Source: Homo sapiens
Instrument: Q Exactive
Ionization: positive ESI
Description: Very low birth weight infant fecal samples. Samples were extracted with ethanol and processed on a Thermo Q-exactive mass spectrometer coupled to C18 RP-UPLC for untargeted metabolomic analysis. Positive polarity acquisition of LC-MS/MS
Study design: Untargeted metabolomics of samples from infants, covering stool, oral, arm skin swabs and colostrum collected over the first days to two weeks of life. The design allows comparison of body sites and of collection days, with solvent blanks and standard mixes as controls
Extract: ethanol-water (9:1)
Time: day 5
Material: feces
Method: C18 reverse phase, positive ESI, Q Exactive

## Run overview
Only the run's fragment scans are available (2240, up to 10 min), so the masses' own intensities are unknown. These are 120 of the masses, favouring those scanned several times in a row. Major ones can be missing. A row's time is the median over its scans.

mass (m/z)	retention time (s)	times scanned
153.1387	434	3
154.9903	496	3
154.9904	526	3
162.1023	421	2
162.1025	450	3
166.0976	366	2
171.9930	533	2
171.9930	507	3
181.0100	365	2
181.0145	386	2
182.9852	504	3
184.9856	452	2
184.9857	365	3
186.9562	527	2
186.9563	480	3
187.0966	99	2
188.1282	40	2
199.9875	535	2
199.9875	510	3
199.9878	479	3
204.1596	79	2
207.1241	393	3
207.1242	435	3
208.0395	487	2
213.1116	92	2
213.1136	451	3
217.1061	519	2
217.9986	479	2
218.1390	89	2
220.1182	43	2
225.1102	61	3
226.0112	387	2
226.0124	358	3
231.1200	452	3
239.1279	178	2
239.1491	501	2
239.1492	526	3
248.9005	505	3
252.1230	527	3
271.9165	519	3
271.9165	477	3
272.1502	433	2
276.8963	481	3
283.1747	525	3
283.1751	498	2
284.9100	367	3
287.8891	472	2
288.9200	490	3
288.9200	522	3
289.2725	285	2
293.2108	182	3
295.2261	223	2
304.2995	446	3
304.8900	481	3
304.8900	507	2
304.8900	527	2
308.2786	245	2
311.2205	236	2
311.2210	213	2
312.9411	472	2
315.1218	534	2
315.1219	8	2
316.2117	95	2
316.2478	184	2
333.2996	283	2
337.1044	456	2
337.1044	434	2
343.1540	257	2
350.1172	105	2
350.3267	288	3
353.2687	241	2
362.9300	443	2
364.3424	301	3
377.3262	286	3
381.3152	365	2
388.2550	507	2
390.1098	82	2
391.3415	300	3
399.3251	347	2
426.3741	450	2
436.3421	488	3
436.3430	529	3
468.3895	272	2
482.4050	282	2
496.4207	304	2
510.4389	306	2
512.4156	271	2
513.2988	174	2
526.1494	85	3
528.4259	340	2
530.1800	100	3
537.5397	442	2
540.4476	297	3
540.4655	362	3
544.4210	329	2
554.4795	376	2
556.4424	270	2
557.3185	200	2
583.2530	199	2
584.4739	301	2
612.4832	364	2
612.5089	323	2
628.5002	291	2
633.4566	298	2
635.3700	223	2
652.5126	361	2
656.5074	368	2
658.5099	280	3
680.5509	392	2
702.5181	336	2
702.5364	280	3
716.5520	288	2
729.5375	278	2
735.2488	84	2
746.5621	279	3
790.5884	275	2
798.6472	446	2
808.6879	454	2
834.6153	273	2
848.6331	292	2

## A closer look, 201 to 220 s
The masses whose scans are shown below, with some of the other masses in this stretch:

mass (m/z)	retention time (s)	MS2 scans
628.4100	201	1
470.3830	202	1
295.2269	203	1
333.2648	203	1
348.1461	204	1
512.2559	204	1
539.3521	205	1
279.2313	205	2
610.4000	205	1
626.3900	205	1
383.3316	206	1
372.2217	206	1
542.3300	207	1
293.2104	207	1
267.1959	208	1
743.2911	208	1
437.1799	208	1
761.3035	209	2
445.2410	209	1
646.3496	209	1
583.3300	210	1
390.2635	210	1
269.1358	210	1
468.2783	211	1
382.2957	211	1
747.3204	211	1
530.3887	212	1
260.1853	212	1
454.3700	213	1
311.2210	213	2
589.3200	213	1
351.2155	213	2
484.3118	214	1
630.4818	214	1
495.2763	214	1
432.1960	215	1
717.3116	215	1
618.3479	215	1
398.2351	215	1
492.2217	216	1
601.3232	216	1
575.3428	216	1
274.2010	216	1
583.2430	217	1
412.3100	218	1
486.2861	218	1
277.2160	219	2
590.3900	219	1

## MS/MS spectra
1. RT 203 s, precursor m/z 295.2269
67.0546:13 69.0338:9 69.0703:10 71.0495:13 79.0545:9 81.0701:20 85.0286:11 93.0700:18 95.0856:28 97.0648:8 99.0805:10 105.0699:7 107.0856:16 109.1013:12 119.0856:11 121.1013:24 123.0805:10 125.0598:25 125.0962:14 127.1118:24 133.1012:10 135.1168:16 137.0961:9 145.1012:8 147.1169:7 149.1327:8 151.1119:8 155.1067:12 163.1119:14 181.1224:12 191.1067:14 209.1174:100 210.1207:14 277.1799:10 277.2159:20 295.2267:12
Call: The ion is C18H31O3+.
Assigned peaks:
67.0546 = C5H7+
69.0338 = C4H5O+
69.0703 = C5H9+
71.0495 = C4H7O+
79.0545 = C6H7+
81.0701 = C6H9+
85.0286 = C4H5O2+
93.0700 = C7H9+
95.0856 = C7H11+
97.0648 = C6H9O+
99.0805 = C6H11O+
105.0699 = C8H9+
107.0856 = C8H11+
109.1013 = C8H13+
119.0856 = C9H11+
121.1013 = C9H13+
123.0805 = C8H11O+
125.0598 = C7H9O2+
125.0962 = C8H13O+
127.1118 = C8H15O+
133.1012 = C10H13+
135.1168 = C10H15+
137.0961 = C9H13O+
145.1012 = C11H13+
147.1169 = C11H15+
149.1327 = C11H17+
151.1119 = C10H15O+
155.1067 = C9H15O2+
163.1119 = C11H15O+
181.1224 = C11H17O2+
209.1174 = C12H17O3+ loss of C6H14
277.2159 = C18H29O2+ loss of H2O
295.2267 = C18H31O3+ precursor

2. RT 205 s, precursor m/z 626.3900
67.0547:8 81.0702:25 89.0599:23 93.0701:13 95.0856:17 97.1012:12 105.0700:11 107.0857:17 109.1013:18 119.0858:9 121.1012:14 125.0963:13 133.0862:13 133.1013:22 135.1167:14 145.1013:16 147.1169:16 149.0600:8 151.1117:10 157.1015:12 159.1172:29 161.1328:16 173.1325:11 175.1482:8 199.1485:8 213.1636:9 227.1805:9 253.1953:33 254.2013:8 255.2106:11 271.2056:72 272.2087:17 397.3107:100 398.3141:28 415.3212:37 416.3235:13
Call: Ion C33H56NO10+, likely [M+NH4]+ of C33H52O10; structure open. Likely class: Steroids and steroid derivatives.
Assigned peaks:
67.0547 = C5H7+
81.0702 = C6H9+
89.0599 = C4H9O2+
93.0701 = C7H9+
95.0856 = C7H11+
97.1012 = C7H13+
105.0700 = C8H9+
107.0857 = C8H11+
109.1013 = C8H13+
119.0858 = C9H11+
121.1012 = C9H13+
125.0963 = C8H13O+
133.0862 = C6H13O3+
133.1013 = C10H13+
135.1167 = C10H15+
145.1013 = C11H13+
147.1169 = C11H15+
149.0600 = C9H9O2+
151.1117 = C10H15O+
157.1015 = C12H13+
159.1172 = C12H15+
161.1328 = C12H17+
173.1325 = C13H17+
175.1482 = C13H19+
199.1485 = C15H19+
213.1636 = C16H21+
227.1805 = C17H23+
253.1953 = C19H25+
255.2106 = C19H27+
271.2056 = C19H27O+
397.3107 = C27H41O2+
415.3212 = C27H43O3+

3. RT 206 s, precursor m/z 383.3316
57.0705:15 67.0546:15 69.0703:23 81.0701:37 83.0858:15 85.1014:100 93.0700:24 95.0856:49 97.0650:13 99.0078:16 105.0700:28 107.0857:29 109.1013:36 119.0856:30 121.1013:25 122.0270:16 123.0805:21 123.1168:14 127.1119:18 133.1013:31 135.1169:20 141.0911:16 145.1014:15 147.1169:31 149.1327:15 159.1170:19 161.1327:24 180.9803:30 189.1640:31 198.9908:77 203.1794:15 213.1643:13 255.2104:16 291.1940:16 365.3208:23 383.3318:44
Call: The ion is C27H43O+. Likely class: Steroids and steroid derivatives.
Assigned peaks:
57.0705 = C4H9+
67.0546 = C5H7+
69.0703 = C5H9+
81.0701 = C6H9+
83.0858 = C6H11+
85.1014 = C6H13+
93.0700 = C7H9+
95.0856 = C7H11+
97.0650 = C6H9O+
105.0700 = C8H9+
107.0857 = C8H11+
109.1013 = C8H13+
119.0856 = C9H11+
121.1013 = C9H13+
123.0805 = C8H11O+
123.1168 = C9H15+
127.1119 = C8H15O+
133.1013 = C10H13+
135.1169 = C10H15+
145.1014 = C11H13+
147.1169 = C11H15+
149.1327 = C11H17+
159.1170 = C12H15+
161.1327 = C12H17+
189.1640 = C14H21+
203.1794 = C15H23+
213.1643 = C16H21+
255.2104 = C19H27+
365.3208 = C27H41+ loss of H2O
383.3318 = C27H43O+ precursor
Structure candidates for C27H42O [M+H]+, most likely first:
CC(C)C(=O)CCC(C)C1CCC2C3=CC=C4CCCCC4(C)C3CCC21C (0.26)
something else (0.74)

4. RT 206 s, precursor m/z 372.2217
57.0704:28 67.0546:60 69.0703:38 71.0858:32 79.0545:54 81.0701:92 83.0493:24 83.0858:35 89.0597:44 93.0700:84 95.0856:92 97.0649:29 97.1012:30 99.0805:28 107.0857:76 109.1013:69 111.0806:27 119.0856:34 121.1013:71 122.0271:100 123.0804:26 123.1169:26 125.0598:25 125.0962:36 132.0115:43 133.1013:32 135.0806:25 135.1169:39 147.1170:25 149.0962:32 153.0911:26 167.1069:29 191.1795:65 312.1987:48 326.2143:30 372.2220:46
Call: Ion C19H34NO4S+, likely [M+H]+ of C19H33NO4S; structure open.
Assigned peaks:
57.0704 = C4H9+
67.0546 = C5H7+
69.0703 = C5H9+
71.0858 = C5H11+
79.0545 = C6H7+
81.0701 = C6H9+
83.0493 = C5H7O+
83.0858 = C6H11+
93.0700 = C7H9+
95.0856 = C7H11+
97.0649 = C6H9O+
97.1012 = C7H13+
99.0805 = C6H11O+
107.0857 = C8H11+
109.1013 = C8H13+
111.0806 = C7H11O+
119.0856 = C9H11+
121.1013 = C9H13+
122.0271 = C3H8NO2S+
123.0804 = C8H11O+
123.1169 = C9H15+
125.0598 = C7H9O2+
125.0962 = C8H13O+
132.0115 = C4H6NO2S+
133.1013 = C10H13+
135.0806 = C9H11O+
135.1169 = C10H15+
147.1170 = C11H15+
149.0962 = C10H13O+
153.0911 = C9H13O2+
167.1069 = C10H15O2+
191.1795 = C14H23+
312.1987 = C17H30NO2S+ loss of C2H4O2
326.2143 = C18H32NO2S+ loss of CH2O2
372.2220 = C19H34NO4S+ precursor
Structure candidates for C19H33NO4S [M+H]+, most likely first:
CCCCCCCCCC=CC=CC(CC(=O)O)SCC(N)C(=O)O (in silico) (0.10)
something else (0.90)

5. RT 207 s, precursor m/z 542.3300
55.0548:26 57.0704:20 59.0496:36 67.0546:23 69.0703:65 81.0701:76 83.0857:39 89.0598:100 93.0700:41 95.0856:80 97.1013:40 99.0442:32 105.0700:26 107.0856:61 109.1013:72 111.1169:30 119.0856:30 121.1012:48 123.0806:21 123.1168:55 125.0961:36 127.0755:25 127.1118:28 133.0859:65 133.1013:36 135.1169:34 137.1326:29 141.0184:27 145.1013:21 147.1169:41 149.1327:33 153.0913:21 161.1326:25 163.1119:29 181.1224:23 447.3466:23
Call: Formula candidates: C28H48NO9+ 0.10. Small ions: 163.1119 C11H15O+, 161.1326 C12H17+, 149.1327 C11H17+, 147.1169 C11H15+, 145.1013 C11H13+, 137.1326 C10H17+, 135.1169 C10H15+, 133.1013 C10H13+, 133.0859 C6H13O3+, 127.1118 C8H15O+, 127.0755 C7H11O2+, 125.0961 C8H13O+, 123.1168 C9H15+, 123.0806 C8H11O+, 121.1012 C9H13+, 119.0856 C9H11+, 111.1169 C8H15+, 109.1013 C8H13+, 107.0856 C8H11+, 105.0700 C8H9+, 99.0442 C5H7O2+, 97.1013 C7H13+, 95.0856 C7H11+, 93.0700 C7H9+, 89.0598 C4H9O2+, 83.0857 C6H11+, 81.0701 C6H9+, 69.0703 C5H9+, 67.0546 C5H7+, 59.0496 C3H7O+, 57.0704 C4H9+, 55.0548 C4H7+.

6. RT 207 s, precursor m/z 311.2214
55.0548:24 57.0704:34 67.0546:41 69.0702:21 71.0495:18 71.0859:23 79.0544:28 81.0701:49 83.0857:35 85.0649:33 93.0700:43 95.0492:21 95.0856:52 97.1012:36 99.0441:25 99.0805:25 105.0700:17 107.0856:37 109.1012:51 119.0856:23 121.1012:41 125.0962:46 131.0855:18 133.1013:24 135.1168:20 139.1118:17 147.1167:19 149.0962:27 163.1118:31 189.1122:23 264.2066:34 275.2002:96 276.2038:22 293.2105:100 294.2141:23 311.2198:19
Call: The ion is C18H31O4+.
Assigned peaks:
55.0548 = C4H7+
57.0704 = C4H9+
67.0546 = C5H7+
69.0702 = C5H9+
71.0495 = C4H7O+
71.0859 = C5H11+
79.0544 = C6H7+
81.0701 = C6H9+
83.0857 = C6H11+
85.0649 = C5H9O+
93.0700 = C7H9+
95.0492 = C6H7O+
95.0856 = C7H11+
97.1012 = C7H13+
99.0441 = C5H7O2+
99.0805 = C6H11O+
105.0700 = C8H9+
107.0856 = C8H11+
109.1012 = C8H13+
119.0856 = C9H11+
121.1012 = C9H13+
125.0962 = C8H13O+
131.0855 = C10H11+
133.1013 = C10H13+
135.1168 = C10H15+
139.1118 = C9H15O+
147.1167 = C11H15+
149.0962 = C10H13O+
163.1118 = C11H15O+
189.1122 = C9H17O4+
275.2002 = C18H27O2+ loss of 2 H2O
293.2105 = C18H29O3+ loss of H2O
311.2198 = C18H31O4+ precursor

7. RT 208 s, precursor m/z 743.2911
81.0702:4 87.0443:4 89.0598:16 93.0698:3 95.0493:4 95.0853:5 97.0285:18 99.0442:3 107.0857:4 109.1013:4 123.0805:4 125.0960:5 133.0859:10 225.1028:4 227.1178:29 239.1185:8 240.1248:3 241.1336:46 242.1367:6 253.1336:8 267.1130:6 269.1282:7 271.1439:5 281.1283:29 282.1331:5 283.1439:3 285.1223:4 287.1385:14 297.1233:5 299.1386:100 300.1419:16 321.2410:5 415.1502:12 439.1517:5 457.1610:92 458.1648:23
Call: Ion formula probably C39H43N4O11+. Likely class: Tetrapyrroles and derivatives.
Assigned peaks:
81.0702 = C6H9+
87.0443 = C4H7O2+
95.0853 = C7H11+
97.0285 = C5H5O2+
107.0857 = C8H11+
125.0960 = C8H13O+
225.1028 = C14H13N2O+
227.1178 = C14H15N2O+
239.1185 = C15H15N2O+
241.1336 = C15H17N2O+
253.1336 = C16H17N2O+
267.1130 = C16H15N2O2+
269.1282 = C16H17N2O2+
271.1439 = C16H19N2O2+
281.1283 = C17H17N2O2+
287.1385 = C16H19N2O3+
297.1233 = C17H17N2O3+
299.1386 = C17H19N2O3+
415.1502 = C21H23N2O7+
439.1517 = C23H23N2O7+
457.1610 = C23H25N2O8+

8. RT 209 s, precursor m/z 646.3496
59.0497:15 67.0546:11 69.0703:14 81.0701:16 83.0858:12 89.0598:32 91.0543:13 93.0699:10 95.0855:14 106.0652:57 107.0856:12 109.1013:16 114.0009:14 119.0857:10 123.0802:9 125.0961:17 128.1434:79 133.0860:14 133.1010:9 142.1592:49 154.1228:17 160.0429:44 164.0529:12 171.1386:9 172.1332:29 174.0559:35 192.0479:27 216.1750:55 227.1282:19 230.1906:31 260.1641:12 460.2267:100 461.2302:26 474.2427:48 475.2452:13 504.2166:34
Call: Small ions: 171.1386 C10H19O2+, 154.1228 C9H16NO+, 142.1592 C9H20N+, 133.1010 C10H13+, 133.0860 C6H13O3+, 128.1434 C8H18N+, 119.0857 C9H11+, 109.1013 C8H13+, 107.0856 C8H11+, 106.0652 C7H8N+, 95.0855 C7H11+, 93.0699 C7H9+, 91.0543 C7H7+, 89.0598 C4H9O2+, 83.0858 C6H11+, 81.0701 C6H9+, 69.0703 C5H9+, 67.0546 C5H7+, 59.0497 C3H7O+.

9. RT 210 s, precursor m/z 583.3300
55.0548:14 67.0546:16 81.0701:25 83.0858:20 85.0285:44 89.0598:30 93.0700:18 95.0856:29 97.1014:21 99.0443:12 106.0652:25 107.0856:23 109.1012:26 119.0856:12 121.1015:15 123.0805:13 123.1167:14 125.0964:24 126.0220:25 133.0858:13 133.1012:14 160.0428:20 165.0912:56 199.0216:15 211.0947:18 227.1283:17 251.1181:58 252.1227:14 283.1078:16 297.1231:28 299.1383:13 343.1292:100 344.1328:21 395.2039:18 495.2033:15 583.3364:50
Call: Small ions: 133.1012 C10H13+, 125.0964 C8H13O+, 123.1167 C9H15+, 123.0805 C8H11O+, 121.1015 C9H13+, 119.0856 C9H11+, 109.1012 C8H13+, 107.0856 C8H11+, 106.0652 C7H8N+, 99.0443 C5H7O2+, 97.1014 C7H13+, 95.0856 C7H11+, 93.0700 C7H9+, 89.0598 C4H9O2+, 85.0285 C4H5O2+, 83.0858 C6H11+, 81.0701 C6H9+, 67.0546 C5H7+, 55.0548 C4H7+.

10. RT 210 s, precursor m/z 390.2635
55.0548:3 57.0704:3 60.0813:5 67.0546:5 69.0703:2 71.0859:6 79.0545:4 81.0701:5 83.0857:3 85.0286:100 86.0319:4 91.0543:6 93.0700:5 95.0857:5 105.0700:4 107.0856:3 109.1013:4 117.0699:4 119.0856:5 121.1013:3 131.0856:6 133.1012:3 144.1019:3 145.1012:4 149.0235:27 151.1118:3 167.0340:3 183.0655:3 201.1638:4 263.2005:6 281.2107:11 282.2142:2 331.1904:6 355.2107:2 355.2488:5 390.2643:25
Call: The ion is C23H36NO4+. Likely class: Fatty Acyls.
Assigned peaks:
60.0813 = C3H10N+
67.0546 = C5H7+
71.0859 = C5H11+
79.0545 = C6H7+
81.0701 = C6H9+
85.0286 = C4H5O2+
91.0543 = C7H7+
93.0700 = C7H9+
95.0857 = C7H11+
117.0699 = C9H9+
119.0856 = C9H11+
131.0856 = C10H11+
149.0235 = C8H5O3+
263.2005 = C17H27O2+
281.2107 = C17H29O3+
331.1904 = C20H27O4+ loss of C3H9N
390.2643 = C23H36NO4+ precursor

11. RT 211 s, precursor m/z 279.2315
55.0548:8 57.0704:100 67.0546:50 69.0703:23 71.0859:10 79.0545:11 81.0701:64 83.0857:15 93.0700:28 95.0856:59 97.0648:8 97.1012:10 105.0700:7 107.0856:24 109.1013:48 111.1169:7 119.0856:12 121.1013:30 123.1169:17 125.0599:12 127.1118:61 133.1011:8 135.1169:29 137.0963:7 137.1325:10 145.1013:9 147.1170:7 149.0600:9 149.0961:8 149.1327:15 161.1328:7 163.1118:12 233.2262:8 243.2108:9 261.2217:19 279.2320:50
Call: The ion is C18H31O2+.
Assigned peaks:
55.0548 = C4H7+
57.0704 = C4H9+
67.0546 = C5H7+
69.0703 = C5H9+
71.0859 = C5H11+
79.0545 = C6H7+
81.0701 = C6H9+
83.0857 = C6H11+
93.0700 = C7H9+
95.0856 = C7H11+
97.0648 = C6H9O+
97.1012 = C7H13+
105.0700 = C8H9+
107.0856 = C8H11+
109.1013 = C8H13+
111.1169 = C8H15+
119.0856 = C9H11+
121.1013 = C9H13+
123.1169 = C9H15+
125.0599 = C7H9O2+
127.1118 = C8H15O+
133.1011 = C10H13+
135.1169 = C10H15+
137.0963 = C9H13O+
137.1325 = C10H17+
145.1013 = C11H13+
147.1170 = C11H15+
149.0961 = C10H13O+
149.1327 = C11H17+
161.1328 = C12H17+
163.1118 = C11H15O+
233.2262 = C17H29+ loss of CH2O2
243.2108 = C18H27+ loss of 2 H2O
261.2217 = C18H29O+ loss of H2O
279.2320 = C18H31O2+ precursor

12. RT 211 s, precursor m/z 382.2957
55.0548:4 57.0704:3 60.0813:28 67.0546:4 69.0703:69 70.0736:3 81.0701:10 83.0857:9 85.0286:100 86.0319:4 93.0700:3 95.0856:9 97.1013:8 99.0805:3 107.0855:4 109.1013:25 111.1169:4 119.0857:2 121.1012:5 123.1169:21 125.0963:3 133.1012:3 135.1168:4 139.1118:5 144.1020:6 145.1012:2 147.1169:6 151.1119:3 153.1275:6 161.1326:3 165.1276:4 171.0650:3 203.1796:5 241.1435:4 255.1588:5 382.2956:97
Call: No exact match. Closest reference: CAR 18:2 ([M+H]+ 424.3421), shifted by -42.0470 (-C3H6). That gives C22H39NO4 ([M+H]+). Reads as C3H6 fewer (shorter chain). The scaffold is a hypothesis.
Assigned peaks:
55.0548 = C4H7+
57.0704 = C4H9+
60.0813 = C3H10N+
67.0546 = C5H7+
69.0703 = C5H9+
81.0701 = C6H9+
83.0857 = C6H11+
85.0286 = C4H5O2+
95.0856 = C7H11+
97.1013 = C7H13+
109.1013 = C8H13+
111.1169 = C8H15+
119.0857 = C9H11+
121.1012 = C9H13+
123.1169 = C9H15+
144.1020 = C7H14NO2+
147.1169 = C11H15+
161.1326 = C12H17+
203.1796 = C15H23+
382.2956 = C22H40NO4+ precursor

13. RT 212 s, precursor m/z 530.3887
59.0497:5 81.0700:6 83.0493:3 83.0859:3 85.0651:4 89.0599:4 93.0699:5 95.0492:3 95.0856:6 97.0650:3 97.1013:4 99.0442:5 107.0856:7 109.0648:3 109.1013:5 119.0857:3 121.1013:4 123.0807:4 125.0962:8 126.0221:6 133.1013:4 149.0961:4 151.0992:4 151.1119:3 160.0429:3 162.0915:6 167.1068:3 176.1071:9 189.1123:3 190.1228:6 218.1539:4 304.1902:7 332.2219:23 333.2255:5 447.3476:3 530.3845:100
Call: Small ions: 151.1119 C10H15O+, 149.0961 C10H13O+, 133.1013 C10H13+, 125.0962 C8H13O+, 123.0807 C8H11O+, 121.1013 C9H13+, 119.0857 C9H11+, 109.1013 C8H13+, 109.0648 C7H9O+, 107.0856 C8H11+, 99.0442 C5H7O2+, 97.1013 C7H13+, 97.0650 C6H9O+, 95.0856 C7H11+, 95.0492 C6H7O+, 93.0699 C7H9+, 89.0599 C4H9O2+, 85.0651 C5H9O+, 83.0859 C6H11+, 83.0493 C5H7O+, 81.0700 C6H9+, 59.0497 C3H7O+.

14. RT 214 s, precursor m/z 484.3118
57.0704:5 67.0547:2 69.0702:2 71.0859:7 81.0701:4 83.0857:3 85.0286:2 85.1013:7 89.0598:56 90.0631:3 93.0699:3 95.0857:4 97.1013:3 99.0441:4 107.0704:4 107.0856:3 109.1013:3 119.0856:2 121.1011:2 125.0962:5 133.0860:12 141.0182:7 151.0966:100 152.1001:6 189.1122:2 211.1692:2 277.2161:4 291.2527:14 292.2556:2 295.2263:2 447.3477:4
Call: Ion C22H46NO10+, likely [M+NH4]+ of C22H42O10; structure open. Likely class: Organooxygen compounds.
Assigned peaks:
57.0704 = C4H9+
71.0859 = C5H11+
81.0701 = C6H9+
85.1013 = C6H13+
89.0598 = C4H9O2+
99.0441 = C5H7O2+
125.0962 = C8H13O+
133.0860 = C6H13O3+
141.0182 = C6H5O4+
151.0966 = C6H15O4+
291.2527 = C16H35O4+
Structure candidates for C22H42O10 [M+NH4]+, most likely first:
CCCCCCCCCCOCCOCCOCCOC1OC(C(=O)O)C(O)C(O)C1O (in silico) (0.17)
something else (0.83)

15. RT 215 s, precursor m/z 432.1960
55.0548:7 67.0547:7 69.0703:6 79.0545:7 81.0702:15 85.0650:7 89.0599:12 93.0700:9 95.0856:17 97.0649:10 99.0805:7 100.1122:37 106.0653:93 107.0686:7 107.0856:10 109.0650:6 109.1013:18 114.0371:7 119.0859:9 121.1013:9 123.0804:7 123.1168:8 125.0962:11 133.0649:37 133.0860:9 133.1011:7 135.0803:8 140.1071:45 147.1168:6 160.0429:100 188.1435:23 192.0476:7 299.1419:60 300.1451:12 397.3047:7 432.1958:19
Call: Ion C22H30N3O4S+, likely [M+H]+ of C22H29N3O4S; structure open. Likely class: Peptidomimetics.
Assigned peaks:
55.0548 = C4H7+
67.0547 = C5H7+
69.0703 = C5H9+
79.0545 = C6H7+
81.0702 = C6H9+
85.0650 = C5H9O+
93.0700 = C7H9+
95.0856 = C7H11+
97.0649 = C6H9O+
99.0805 = C6H11O+
100.1122 = C6H14N+
106.0653 = C7H8N+
107.0856 = C8H11+
109.0650 = C7H9O+
109.1013 = C8H13+
114.0371 = C5H8NS+
119.0859 = C9H11+
121.1013 = C9H13+
123.0804 = C8H11O+
123.1168 = C9H15+
125.0962 = C8H13O+
133.0649 = C9H9O+
133.1011 = C10H13+
135.0803 = C9H11O+
140.1071 = C8H14NO+
147.1168 = C11H15+
160.0429 = C6H10NO2S+
188.1435 = C13H18N+
192.0476 = C10H10NOS+
299.1419 = C14H23N2O3S+
432.1958 = C22H30N3O4S+ precursor

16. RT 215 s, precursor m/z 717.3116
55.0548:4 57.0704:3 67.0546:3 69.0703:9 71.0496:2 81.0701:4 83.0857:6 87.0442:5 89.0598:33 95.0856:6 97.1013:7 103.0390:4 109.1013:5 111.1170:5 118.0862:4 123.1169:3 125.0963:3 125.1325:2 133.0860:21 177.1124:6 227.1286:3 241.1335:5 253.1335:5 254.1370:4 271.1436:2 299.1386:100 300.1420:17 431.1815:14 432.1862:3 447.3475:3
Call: Small ions: 133.0860 C6H13O3+, 111.1170 C8H15+, 109.1013 C8H13+, 97.1013 C7H13+, 95.0856 C7H11+, 89.0598 C4H9O2+, 83.0857 C6H11+, 69.0703 C5H9+.

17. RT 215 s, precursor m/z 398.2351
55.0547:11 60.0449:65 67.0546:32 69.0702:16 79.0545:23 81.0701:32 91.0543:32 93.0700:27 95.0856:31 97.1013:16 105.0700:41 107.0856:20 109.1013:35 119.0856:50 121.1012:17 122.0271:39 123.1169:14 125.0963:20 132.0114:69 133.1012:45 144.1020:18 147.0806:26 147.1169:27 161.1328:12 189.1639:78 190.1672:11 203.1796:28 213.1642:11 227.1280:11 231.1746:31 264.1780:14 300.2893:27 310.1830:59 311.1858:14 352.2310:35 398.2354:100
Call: Ion formula probably C21H36NO4S+.
Assigned peaks:
55.0547 = C4H7+
60.0449 = C2H6NO+
67.0546 = C5H7+
69.0702 = C5H9+
79.0545 = C6H7+
81.0701 = C6H9+
91.0543 = C7H7+
93.0700 = C7H9+
95.0856 = C7H11+
97.1013 = C7H13+
105.0700 = C8H9+
107.0856 = C8H11+
109.1013 = C8H13+
119.0856 = C9H11+
121.1012 = C9H13+
122.0271 = C3H8NO2S+
123.1169 = C9H15+
125.0963 = C8H13O+
132.0114 = C4H6NO2S+
133.1012 = C10H13+
144.1020 = C7H14NO2+
147.0806 = C10H11O+
147.1169 = C11H15+
161.1328 = C12H17+
189.1639 = C14H21+
203.1796 = C15H23+
213.1642 = C16H21+
227.1280 = C12H19O4+
231.1746 = C16H23O+
264.1780 = C16H26NS+
310.1830 = C17H28NO2S+ loss of C4H8O2
352.2310 = C20H34NO2S+ loss of CH2O2
398.2354 = C21H36NO4S+ precursor

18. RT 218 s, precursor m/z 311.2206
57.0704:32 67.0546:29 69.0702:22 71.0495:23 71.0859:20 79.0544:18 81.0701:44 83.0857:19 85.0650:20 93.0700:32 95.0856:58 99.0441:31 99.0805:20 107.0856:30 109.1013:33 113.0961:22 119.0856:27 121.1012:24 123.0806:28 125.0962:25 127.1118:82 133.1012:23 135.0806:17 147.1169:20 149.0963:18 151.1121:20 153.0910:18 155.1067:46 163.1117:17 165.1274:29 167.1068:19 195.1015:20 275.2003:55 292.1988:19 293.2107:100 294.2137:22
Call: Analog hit: 8-hydroxy-8-(3-octyloxiran-2-yl)octanoic acid | CCCCCCCCC1OC1C(O)CCCCCCC(=O)O | [M+H-H2O]+ | delta +13.9793 | +O -H2. Ion formula C18H31O4+. The scaffold is a hypothesis.
Assigned peaks:
57.0704 = C4H9+
67.0546 = C5H7+
69.0702 = C5H9+
71.0495 = C4H7O+
71.0859 = C5H11+
79.0544 = C6H7+
81.0701 = C6H9+
83.0857 = C6H11+
85.0650 = C5H9O+
93.0700 = C7H9+
95.0856 = C7H11+
99.0441 = C5H7O2+
99.0805 = C6H11O+
107.0856 = C8H11+
109.1013 = C8H13+
119.0856 = C9H11+
121.1012 = C9H13+
123.0806 = C8H11O+
125.0962 = C8H13O+
135.0806 = C9H11O+
147.1169 = C11H15+
149.0963 = C10H13O+
151.1121 = C10H15O+
155.1067 = C9H15O2+
163.1117 = C11H15O+
165.1274 = C11H17O+
275.2003 = C18H27O2+ loss of 2 H2O
293.2107 = C18H29O3+ loss of H2O

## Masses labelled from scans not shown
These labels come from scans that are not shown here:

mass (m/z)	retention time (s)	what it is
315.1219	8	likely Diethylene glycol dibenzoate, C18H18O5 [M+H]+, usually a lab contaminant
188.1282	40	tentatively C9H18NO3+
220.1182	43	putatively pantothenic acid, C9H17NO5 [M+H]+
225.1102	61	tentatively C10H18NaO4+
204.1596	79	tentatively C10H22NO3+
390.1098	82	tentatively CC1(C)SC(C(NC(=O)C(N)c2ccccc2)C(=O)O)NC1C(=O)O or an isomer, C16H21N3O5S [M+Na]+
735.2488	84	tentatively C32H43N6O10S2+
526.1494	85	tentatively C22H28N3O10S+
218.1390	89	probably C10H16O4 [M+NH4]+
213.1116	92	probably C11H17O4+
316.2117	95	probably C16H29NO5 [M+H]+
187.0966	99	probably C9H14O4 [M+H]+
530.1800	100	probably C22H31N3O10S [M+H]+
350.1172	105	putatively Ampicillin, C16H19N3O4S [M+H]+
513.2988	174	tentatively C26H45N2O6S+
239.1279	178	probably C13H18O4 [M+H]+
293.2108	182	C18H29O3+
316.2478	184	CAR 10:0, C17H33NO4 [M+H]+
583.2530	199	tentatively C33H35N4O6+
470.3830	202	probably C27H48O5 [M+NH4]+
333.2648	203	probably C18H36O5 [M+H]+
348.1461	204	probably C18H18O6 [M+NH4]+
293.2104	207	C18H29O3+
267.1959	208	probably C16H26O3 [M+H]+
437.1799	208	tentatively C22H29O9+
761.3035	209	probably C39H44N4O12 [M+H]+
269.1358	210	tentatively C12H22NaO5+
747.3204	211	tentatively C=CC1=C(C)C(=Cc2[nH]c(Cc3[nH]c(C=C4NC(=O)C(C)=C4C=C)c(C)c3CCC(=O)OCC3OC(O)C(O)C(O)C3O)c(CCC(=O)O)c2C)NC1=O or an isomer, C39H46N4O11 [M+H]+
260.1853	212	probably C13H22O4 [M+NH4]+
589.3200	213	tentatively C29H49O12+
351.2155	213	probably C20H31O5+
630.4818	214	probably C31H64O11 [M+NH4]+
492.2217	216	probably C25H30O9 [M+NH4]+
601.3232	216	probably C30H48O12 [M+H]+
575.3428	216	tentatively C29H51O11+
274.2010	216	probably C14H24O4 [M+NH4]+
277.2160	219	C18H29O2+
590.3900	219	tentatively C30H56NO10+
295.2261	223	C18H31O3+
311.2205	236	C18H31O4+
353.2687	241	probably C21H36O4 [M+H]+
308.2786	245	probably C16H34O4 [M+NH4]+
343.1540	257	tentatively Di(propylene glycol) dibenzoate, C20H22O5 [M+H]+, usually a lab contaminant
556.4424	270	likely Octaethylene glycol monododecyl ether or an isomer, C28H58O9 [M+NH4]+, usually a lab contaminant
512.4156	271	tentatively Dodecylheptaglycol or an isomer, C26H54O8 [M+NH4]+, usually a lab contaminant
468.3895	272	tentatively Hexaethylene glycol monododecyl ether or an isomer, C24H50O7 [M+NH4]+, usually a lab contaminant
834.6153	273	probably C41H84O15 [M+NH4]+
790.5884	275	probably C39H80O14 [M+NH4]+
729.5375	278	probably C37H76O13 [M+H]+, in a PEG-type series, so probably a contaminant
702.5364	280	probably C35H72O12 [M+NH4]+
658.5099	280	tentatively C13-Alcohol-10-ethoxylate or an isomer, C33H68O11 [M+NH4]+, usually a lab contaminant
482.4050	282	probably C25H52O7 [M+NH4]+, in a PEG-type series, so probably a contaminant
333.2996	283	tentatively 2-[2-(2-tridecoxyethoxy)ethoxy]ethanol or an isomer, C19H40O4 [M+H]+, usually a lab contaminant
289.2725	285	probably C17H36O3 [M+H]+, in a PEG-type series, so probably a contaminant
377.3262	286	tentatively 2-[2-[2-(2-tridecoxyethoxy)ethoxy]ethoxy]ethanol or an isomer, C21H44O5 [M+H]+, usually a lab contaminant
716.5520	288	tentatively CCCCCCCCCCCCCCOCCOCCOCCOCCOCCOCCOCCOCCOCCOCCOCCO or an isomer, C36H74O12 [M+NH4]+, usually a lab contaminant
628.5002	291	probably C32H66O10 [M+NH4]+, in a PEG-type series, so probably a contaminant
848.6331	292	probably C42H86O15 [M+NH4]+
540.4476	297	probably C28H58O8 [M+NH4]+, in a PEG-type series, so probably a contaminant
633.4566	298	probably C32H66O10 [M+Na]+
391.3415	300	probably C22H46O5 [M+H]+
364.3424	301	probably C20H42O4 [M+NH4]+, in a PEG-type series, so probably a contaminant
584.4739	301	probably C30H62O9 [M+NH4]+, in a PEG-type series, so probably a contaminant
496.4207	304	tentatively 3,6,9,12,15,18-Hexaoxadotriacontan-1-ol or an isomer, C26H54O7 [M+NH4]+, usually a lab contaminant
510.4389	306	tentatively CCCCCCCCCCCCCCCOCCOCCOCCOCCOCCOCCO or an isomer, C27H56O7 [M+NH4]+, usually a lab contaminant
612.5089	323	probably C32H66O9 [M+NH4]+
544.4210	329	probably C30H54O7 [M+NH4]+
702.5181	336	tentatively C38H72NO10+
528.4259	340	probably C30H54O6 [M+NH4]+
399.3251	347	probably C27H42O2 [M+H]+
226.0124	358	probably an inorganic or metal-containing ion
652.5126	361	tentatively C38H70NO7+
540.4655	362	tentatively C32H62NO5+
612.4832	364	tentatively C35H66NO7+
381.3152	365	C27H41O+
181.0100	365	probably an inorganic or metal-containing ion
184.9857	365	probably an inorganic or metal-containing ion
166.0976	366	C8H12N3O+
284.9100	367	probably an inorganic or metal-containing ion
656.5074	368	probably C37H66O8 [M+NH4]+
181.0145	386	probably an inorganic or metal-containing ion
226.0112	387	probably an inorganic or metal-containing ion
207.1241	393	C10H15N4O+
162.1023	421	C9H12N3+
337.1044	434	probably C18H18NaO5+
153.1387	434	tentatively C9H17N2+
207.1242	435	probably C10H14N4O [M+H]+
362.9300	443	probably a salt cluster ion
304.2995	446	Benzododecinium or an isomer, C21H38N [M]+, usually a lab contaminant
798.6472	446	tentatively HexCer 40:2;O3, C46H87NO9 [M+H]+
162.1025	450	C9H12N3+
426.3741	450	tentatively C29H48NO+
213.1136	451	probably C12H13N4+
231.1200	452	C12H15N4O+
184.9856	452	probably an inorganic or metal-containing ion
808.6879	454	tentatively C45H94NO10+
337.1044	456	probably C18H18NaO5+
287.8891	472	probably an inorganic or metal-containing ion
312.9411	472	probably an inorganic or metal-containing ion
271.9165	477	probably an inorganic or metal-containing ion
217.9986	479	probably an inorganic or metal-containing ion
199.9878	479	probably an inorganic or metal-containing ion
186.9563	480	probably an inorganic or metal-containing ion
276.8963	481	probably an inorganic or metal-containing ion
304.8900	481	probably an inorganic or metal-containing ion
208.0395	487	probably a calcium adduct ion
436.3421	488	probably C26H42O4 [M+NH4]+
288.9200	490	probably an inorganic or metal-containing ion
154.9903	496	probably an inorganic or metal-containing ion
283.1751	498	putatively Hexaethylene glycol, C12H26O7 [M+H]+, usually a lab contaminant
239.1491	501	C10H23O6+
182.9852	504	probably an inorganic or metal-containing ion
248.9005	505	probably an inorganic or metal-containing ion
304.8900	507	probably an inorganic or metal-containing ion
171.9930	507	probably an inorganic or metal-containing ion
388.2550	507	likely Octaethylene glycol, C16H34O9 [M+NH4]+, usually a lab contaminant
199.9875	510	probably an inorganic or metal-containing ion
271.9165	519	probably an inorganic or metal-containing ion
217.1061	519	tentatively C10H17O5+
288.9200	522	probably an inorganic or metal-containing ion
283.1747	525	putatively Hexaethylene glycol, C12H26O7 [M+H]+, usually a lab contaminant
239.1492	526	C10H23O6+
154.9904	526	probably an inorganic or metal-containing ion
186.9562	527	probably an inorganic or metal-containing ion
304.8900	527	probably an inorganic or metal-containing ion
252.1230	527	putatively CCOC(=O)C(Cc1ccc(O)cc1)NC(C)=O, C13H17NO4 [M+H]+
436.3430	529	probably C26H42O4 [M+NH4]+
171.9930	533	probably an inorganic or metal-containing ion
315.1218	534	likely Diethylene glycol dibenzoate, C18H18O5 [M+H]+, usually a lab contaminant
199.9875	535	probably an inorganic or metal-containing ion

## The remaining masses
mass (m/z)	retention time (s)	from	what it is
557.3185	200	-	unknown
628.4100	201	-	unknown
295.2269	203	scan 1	C18H31O3+
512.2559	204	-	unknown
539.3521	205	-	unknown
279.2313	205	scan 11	C18H31O2+
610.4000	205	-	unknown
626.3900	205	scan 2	probably C33H52O10 [M+NH4]+
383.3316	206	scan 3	C27H43O+
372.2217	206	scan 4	probably C19H33NO4S [M+H]+
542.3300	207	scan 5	unknown
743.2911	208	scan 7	tentatively C39H43N4O11+
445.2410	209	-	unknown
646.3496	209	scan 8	unknown
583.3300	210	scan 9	unknown
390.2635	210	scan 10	C23H36NO4+
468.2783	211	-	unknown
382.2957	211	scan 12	probably C22H39NO4 [M+H]+
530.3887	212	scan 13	unknown
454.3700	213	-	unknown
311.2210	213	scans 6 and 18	C18H31O4+
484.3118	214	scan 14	probably C22H42O10 [M+NH4]+, in a PEG-type series, so probably a contaminant
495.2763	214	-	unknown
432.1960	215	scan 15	probably C22H29N3O4S [M+H]+
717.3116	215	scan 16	unknown
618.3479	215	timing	probably [M+NH4]+ of the molecule that gives 601.3232 (C30H48O12)
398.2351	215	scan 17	tentatively C21H36NO4S+
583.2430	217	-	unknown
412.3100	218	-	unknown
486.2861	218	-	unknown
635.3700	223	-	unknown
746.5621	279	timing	probably [M+NH4]+ of the molecule that gives 729.5375 (C37H76O13), in a PEG-type series, so probably a contaminant
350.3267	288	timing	probably [M+NH4]+ of the molecule that gives 333.2996 (tentatively 2-[2-(2-tridecoxyethoxy)ethoxy]ethanol or an isomer), usually a lab contaminant
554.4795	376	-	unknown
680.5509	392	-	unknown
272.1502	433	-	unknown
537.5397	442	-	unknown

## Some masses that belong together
- At 216 s, 2 masses probably come from one molecule, C30H48O12: 601.3232 [M+H]+ and 618.3479 [M+NH4]+.
- At 278 s, 2 masses probably come from one molecule, C37H76O13, in a PEG-type series, so probably a contaminant: 729.5375 [M+H]+ and 746.5621 [M+NH4]+.
- At 283 s, 2 masses probably come from one molecule, tentatively 2-[2-(2-tridecoxyethoxy)ethoxy]ethanol or an isomer (C19H40O4), usually a lab contaminant: 333.2996 [M+H]+ and 350.3267 [M+NH4]+.